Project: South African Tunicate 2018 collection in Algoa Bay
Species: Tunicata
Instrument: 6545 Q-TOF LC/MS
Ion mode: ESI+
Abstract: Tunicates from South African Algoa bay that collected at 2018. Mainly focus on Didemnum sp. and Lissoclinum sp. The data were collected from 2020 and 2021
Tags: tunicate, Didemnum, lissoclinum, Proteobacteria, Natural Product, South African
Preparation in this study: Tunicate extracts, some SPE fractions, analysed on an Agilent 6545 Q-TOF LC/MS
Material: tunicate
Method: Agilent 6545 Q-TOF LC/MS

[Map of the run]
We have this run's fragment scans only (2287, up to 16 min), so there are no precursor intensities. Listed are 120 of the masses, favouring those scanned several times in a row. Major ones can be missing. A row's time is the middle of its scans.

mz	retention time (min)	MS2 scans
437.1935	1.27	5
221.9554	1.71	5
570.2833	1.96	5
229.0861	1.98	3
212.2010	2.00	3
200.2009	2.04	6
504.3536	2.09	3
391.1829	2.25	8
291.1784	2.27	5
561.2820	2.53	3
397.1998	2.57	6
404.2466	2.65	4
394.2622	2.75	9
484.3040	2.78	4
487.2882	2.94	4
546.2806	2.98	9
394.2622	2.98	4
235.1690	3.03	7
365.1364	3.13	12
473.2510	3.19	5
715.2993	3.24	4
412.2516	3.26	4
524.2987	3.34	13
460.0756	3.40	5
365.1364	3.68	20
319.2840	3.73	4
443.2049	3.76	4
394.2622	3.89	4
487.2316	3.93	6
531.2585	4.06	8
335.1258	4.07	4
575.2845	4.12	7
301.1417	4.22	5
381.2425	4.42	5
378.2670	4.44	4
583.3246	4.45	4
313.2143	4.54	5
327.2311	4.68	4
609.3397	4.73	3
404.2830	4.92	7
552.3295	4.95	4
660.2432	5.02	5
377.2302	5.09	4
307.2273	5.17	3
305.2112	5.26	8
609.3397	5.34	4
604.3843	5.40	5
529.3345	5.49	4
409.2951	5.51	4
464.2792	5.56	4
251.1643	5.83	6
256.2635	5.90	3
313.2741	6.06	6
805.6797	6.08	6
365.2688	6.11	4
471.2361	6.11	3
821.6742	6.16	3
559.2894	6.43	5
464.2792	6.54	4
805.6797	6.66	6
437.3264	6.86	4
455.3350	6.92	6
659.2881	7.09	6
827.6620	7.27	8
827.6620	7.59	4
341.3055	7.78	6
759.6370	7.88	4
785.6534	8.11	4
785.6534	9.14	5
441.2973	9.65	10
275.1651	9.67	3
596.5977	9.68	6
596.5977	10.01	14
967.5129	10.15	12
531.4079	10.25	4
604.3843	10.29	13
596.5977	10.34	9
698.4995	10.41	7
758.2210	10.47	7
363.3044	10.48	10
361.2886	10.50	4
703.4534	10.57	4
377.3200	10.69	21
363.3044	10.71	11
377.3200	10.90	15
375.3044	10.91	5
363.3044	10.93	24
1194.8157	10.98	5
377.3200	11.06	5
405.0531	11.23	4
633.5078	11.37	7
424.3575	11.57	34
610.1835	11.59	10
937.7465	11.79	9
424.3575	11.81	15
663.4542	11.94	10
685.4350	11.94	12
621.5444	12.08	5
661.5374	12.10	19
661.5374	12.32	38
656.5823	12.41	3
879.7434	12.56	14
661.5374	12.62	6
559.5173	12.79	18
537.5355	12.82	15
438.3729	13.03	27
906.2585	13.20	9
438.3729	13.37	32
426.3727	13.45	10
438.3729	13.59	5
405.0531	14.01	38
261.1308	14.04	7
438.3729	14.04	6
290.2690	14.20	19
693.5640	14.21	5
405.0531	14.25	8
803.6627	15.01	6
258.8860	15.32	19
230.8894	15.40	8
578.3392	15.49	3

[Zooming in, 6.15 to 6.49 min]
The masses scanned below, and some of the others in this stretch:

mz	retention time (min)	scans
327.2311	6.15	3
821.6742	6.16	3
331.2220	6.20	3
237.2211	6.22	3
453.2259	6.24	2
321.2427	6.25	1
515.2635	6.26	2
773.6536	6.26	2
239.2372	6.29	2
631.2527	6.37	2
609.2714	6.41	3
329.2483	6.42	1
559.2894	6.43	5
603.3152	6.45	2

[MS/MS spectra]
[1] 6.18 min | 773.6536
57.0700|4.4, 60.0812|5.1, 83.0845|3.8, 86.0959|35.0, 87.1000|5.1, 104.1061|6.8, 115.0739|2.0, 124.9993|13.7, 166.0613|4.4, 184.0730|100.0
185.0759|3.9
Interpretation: [M+H]+ of SM 39:1;O2, C44H89N2O6P (rule-based lipid annotation). Only the total of carbons and double bonds is known.
Annotated peaks:
- 57.0700 = C4H9+
- 60.0812 = C3H10N+
- 86.0959 = C5H12N+
- 104.1061 = C5H14NO+
- 124.9993 = C2H6O4P+
- 184.0730 = C5H15NO4P+

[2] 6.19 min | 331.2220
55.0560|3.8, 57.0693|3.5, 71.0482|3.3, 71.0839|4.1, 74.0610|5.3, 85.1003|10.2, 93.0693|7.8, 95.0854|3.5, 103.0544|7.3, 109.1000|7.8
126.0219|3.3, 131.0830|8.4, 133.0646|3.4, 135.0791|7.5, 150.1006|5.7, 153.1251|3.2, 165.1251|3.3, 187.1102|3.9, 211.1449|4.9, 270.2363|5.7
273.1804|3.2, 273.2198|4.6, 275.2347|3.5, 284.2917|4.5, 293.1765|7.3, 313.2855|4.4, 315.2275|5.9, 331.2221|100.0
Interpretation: Tentative composition C16H31N2O5+. The call may need more than this one scan.

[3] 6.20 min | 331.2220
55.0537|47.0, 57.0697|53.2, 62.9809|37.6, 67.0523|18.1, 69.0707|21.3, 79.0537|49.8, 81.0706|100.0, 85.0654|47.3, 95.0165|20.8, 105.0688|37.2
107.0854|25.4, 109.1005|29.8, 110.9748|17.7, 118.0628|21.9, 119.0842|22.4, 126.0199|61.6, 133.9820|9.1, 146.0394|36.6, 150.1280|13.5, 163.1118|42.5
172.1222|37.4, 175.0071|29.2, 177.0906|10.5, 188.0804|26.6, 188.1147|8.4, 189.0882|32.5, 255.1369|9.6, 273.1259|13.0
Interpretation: Fragments with one fitting formula: 150.1280 C10H16N+, 109.1005 C8H13+, 107.0854 C8H11+, 85.0654 C5H9O+, 81.0706 C6H9+, 79.0537 C6H7+, 69.0707 C5H9+, 57.0697 C4H9+, 55.0537 C4H7+. Formula: undetermined. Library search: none.

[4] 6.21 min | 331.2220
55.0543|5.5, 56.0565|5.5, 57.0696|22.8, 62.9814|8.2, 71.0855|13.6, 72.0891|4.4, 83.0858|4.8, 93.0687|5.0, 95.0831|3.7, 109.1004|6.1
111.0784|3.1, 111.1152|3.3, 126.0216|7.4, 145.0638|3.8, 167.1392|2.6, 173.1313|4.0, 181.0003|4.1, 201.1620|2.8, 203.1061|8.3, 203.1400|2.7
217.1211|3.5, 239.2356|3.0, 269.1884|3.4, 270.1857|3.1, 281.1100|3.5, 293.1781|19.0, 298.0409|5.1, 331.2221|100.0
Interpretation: Fragments with one fitting formula: 109.1004 C8H13+, 83.0858 C6H11+, 71.0855 C5H11+, 57.0696 C4H9+, 55.0543 C4H7+. Formula: undetermined. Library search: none.

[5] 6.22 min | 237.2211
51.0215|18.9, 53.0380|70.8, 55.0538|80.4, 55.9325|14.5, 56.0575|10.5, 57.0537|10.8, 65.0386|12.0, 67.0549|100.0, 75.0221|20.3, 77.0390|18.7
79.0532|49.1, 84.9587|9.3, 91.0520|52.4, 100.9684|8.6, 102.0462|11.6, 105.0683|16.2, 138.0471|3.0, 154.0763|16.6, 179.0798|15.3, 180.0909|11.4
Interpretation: Tentative composition C16H29O+. Estimated probability 0.83.
Annotated peaks:
- 53.0380 = C4H5+
- 55.0538 = C4H7+
- 65.0386 = C5H5+
- 67.0549 = C5H7+
- 77.0390 = C6H5+
- 79.0532 = C6H7+

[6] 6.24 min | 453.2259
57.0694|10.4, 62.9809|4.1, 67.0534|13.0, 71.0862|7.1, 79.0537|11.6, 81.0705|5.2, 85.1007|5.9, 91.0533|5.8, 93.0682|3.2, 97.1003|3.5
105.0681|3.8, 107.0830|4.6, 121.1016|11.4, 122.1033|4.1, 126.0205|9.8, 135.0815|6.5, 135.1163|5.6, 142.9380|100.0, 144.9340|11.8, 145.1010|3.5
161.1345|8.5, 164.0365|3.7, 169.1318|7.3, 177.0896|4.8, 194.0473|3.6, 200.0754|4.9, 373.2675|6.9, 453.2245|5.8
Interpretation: Fragments with one fitting formula: 135.1163 C10H15+, 121.1016 C9H13+, 91.0533 C7H7+, 85.1007 C6H13+, 81.0705 C6H9+, 79.0537 C6H7+, 71.0862 C5H11+, 67.0534 C5H7+, 57.0694 C4H9+. Formula: undetermined. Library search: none.

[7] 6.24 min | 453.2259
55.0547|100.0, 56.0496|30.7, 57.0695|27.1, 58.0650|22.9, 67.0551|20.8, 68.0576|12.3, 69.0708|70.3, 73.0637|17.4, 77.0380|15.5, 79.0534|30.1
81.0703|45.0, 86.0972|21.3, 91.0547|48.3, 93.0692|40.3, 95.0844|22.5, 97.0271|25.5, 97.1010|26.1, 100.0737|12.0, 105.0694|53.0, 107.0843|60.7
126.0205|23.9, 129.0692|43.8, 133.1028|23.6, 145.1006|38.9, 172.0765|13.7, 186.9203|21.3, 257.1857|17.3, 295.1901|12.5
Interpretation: Fragments with one fitting formula: 145.1006 C11H13+, 129.0692 C10H9+, 105.0694 C8H9+, 97.1010 C7H13+, 93.0692 C7H9+, 91.0547 C7H7+, 86.0972 C5H12N+, 81.0703 C6H9+, 79.0534 C6H7+, 77.0380 C6H5+, 67.0551 C5H7+, 58.0650 C3H8N+, 57.0695 C4H9+, 56.0496 C3H6N+, 55.0547 C4H7+. Formula: undetermined. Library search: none.

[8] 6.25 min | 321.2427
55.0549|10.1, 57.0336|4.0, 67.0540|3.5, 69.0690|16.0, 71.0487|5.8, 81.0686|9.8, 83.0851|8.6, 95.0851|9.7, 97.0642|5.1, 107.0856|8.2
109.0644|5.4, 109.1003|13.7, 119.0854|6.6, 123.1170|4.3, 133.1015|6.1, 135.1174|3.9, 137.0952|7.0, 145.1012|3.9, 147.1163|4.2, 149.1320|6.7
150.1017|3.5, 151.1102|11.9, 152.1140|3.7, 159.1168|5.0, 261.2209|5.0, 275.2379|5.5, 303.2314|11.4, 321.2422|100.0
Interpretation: Ion formula C20H33O3+; adduct and structure open. Estimated probability 1.00.
Annotated peaks:
- 55.0549 = C4H7+
- 57.0336 = C3H5O+
- 67.0540 = C5H7+
- 69.0690 = C5H9+
- 71.0487 = C4H7O+
- 83.0851 = C6H11+
- 95.0851 = C7H11+
- 97.0642 = C6H9O+
- 107.0856 = C8H11+
- 109.0644 = C7H9O+
- 109.1003 = C8H13+
- 119.0854 = C9H11+
- 123.1170 = C9H15+
- 133.1015 = C10H13+
- 135.1174 = C10H15+
- 137.0952 = C9H13O+
- 145.1012 = C11H13+
- 147.1163 = C11H15+
- 149.1320 = C11H17+
- 159.1168 = C12H15+
- 261.2209 = C18H29O+ loss of C2H4O2
- 275.2379 = C19H31O+ loss of CH2O2
- 303.2314 = C20H31O2+ loss of H2O
- 321.2422 = precursor

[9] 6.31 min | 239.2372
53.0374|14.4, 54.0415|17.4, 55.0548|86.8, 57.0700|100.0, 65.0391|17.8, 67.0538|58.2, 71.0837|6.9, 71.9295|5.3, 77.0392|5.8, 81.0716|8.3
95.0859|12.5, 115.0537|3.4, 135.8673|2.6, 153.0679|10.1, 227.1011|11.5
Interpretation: Ion formula C16H31O+; adduct and structure open. Estimated probability 1.00.
Annotated peaks:
- 55.0548 = C4H7+
- 57.0700 = C4H9+
- 65.0391 = C5H5+
- 67.0538 = C5H7+
- 95.0859 = C7H11+

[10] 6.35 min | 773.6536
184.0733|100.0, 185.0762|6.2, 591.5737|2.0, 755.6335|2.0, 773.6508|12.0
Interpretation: Fragments are those of a sphingomyelin. Mass fits SM 39:1;O2, C44H89N2O6P, as [M+H]+.
Annotated peaks:
- 184.0733 = C5H15NO4P+
- 773.6508 = precursor

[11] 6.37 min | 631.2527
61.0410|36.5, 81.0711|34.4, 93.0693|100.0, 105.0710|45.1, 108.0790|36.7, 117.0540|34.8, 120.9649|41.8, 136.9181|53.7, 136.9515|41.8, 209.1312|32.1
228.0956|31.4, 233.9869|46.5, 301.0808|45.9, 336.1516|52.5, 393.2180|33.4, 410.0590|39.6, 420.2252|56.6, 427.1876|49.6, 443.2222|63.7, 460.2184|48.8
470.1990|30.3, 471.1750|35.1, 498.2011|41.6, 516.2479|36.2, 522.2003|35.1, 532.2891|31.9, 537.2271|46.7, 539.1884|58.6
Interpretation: Tentative composition C35H36N4NaO6+. This ion alone may not settle the call. Estimated probability 0.69.
Annotated peaks:
- 93.0693 = C7H9+
- 108.0790 = C5H11NNa+
- 117.0540 = C5H9O3+
- 209.1312 = C16H17+
- 228.0956 = C7H15N3NaO4+
- 336.1516 = C14H23N3NaO5+
- 460.2184 = C25H31N3NaO4+
- 470.1990 = C32H26N2O2+•
- 471.1750 = C27H28NaO6+
- 539.1884 = C28H28N4NaO6+ loss of C7H8

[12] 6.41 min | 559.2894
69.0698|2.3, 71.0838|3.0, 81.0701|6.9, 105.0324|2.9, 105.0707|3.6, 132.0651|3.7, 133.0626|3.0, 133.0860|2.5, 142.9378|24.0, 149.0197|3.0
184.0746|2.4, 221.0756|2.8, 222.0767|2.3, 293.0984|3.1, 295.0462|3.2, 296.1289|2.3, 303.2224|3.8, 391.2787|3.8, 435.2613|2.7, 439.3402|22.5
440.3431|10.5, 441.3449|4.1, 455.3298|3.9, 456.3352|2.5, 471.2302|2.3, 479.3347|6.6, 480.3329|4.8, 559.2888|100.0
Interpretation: Fragments with one fitting formula: 133.0860 C6H13O3+, 132.0651 C5H10NO3+, 105.0707 C8H9+, 81.0701 C6H9+, 69.0698 C5H9+. Formula: undetermined. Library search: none.

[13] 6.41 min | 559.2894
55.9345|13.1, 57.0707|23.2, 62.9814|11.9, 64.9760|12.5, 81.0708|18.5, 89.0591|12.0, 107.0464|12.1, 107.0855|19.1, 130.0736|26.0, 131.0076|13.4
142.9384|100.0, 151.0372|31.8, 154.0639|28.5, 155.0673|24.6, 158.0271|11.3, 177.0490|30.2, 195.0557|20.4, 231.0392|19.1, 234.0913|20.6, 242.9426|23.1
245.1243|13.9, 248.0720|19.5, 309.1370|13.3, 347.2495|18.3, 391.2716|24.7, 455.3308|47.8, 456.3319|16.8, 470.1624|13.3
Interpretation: Fragments with one fitting formula: 107.0855 C8H11+, 89.0591 C4H9O2+, 57.0707 C4H9+. Formula: undetermined. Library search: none.

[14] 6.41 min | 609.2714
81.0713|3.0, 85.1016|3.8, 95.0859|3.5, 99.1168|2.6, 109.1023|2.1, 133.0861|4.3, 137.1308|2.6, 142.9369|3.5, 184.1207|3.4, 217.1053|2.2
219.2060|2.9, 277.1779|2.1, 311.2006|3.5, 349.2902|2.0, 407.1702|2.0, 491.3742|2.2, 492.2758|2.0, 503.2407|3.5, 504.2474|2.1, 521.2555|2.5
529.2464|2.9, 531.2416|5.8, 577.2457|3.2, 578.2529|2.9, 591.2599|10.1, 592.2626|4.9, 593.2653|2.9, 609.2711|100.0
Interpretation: Tentative composition C35H37N4O6+. Estimated probability 0.81.
Annotated peaks:
- 85.1016 = C6H13+
- 95.0859 = C7H11+
- 99.1168 = C7H15+
- 277.1779 = C15H23N3O2+•
- 311.2006 = C21H27O2+
- 407.1702 = C22H23N4O4+
- 492.2758 = C33H36N2O2+•
- 503.2407 = C31H35O6+
- 504.2474 = C29H34N3O5+
- 521.2555 = C32H33N4O3+ loss of C3H4O3
- 531.2416 = C33H31N4O3+ loss of C2H6O3
- 577.2457 = C34H33N4O5+ loss of CH4O
- 578.2529 = C34H34N4O5+•
- 591.2599 = C35H35N4O5+ loss of H2O
- 609.2711 = precursor

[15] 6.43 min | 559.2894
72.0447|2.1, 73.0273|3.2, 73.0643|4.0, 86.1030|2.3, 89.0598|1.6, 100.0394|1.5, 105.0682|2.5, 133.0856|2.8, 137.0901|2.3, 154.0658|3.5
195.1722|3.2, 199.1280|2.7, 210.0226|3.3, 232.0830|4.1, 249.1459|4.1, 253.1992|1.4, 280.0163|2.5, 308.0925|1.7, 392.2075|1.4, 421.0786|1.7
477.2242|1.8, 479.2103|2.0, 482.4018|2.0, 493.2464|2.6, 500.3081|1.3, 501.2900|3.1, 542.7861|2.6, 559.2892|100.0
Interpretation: Fragments with one fitting formula: 154.0658 C11H8N+, 100.0394 C4H6NO2+, 89.0598 C4H9O2+, 72.0447 C3H6NO+. Formula: undetermined. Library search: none.

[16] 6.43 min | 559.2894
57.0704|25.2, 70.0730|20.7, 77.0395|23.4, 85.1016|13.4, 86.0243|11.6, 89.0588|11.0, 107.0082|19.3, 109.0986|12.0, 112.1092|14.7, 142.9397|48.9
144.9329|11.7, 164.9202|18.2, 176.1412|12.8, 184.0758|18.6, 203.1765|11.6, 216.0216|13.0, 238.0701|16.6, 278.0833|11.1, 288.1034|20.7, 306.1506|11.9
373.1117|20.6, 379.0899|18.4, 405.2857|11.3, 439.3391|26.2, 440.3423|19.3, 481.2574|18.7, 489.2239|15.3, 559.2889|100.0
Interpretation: Fragments with one fitting formula: 89.0588 C4H9O2+, 86.0243 C3H4NO2+, 85.1016 C6H13+, 57.0704 C4H9+. Formula: undetermined. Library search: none.

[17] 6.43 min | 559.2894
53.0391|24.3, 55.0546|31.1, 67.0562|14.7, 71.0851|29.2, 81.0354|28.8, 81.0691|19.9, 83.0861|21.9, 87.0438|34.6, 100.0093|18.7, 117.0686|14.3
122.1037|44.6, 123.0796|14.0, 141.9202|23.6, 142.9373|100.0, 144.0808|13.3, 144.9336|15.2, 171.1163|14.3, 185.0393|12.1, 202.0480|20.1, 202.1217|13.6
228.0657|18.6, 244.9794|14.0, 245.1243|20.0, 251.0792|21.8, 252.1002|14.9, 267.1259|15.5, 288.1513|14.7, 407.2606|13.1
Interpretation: Fragments with one fitting formula: 171.1163 C13H15+, 144.0808 C10H10N+, 87.0438 C4H7O2+, 83.0861 C6H11+, 81.0691 C6H9+, 71.0851 C5H11+, 55.0546 C4H7+, 53.0391 C4H5+. Formula: undetermined. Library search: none.

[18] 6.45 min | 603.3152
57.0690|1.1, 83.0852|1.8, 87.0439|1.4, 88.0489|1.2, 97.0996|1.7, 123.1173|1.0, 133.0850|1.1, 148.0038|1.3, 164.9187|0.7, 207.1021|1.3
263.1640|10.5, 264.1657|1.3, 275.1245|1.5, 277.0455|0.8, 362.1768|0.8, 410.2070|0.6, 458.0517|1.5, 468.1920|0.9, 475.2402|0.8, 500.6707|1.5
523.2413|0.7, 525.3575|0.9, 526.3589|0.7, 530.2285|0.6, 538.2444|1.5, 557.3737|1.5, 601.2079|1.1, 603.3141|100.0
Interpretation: Fragments with one fitting formula: 123.1173 C9H15+, 87.0439 C4H7O2+, 83.0852 C6H11+, 57.0690 C4H9+. Formula: undetermined. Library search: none.

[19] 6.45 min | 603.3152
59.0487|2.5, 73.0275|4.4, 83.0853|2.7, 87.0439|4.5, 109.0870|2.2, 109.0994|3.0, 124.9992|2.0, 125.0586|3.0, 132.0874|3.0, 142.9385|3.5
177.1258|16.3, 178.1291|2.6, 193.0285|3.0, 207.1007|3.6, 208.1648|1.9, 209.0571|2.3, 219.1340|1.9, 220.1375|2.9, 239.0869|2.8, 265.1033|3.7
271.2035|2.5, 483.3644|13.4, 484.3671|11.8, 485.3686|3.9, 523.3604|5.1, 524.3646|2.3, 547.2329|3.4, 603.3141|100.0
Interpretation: Losses from the precursor: SO3 to 523.3604. Fragments with one fitting formula: 87.0439 C4H7O2+, 83.0853 C6H11+, 73.0275 C3H5O2+, 59.0487 C3H7O+. Formula: undetermined. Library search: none.

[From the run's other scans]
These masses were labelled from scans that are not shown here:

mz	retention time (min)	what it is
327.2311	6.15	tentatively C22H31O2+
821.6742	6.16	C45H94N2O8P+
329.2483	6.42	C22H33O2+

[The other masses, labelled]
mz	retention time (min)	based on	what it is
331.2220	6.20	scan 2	tentatively C16H31N2O5+
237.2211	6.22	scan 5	tentatively C16H29O+
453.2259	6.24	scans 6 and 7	not assigned
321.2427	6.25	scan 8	C20H33O3+
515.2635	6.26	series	likely a PEG-type polymer or detergent, in a series with steps of C2H4O
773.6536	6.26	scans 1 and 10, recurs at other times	SM 39:1;O2, C44H89N2O6P [M+H]+ (perhaps background, or a peak's tail)
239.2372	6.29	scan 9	C16H31O+
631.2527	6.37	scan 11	tentatively C35H36N4NaO6+
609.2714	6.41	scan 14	tentatively C35H37N4O6+
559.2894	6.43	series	likely a PEG-type polymer or detergent, in a series with steps of C2H4O
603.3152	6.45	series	likely a PEG-type polymer or detergent, in a series with steps of C2H4O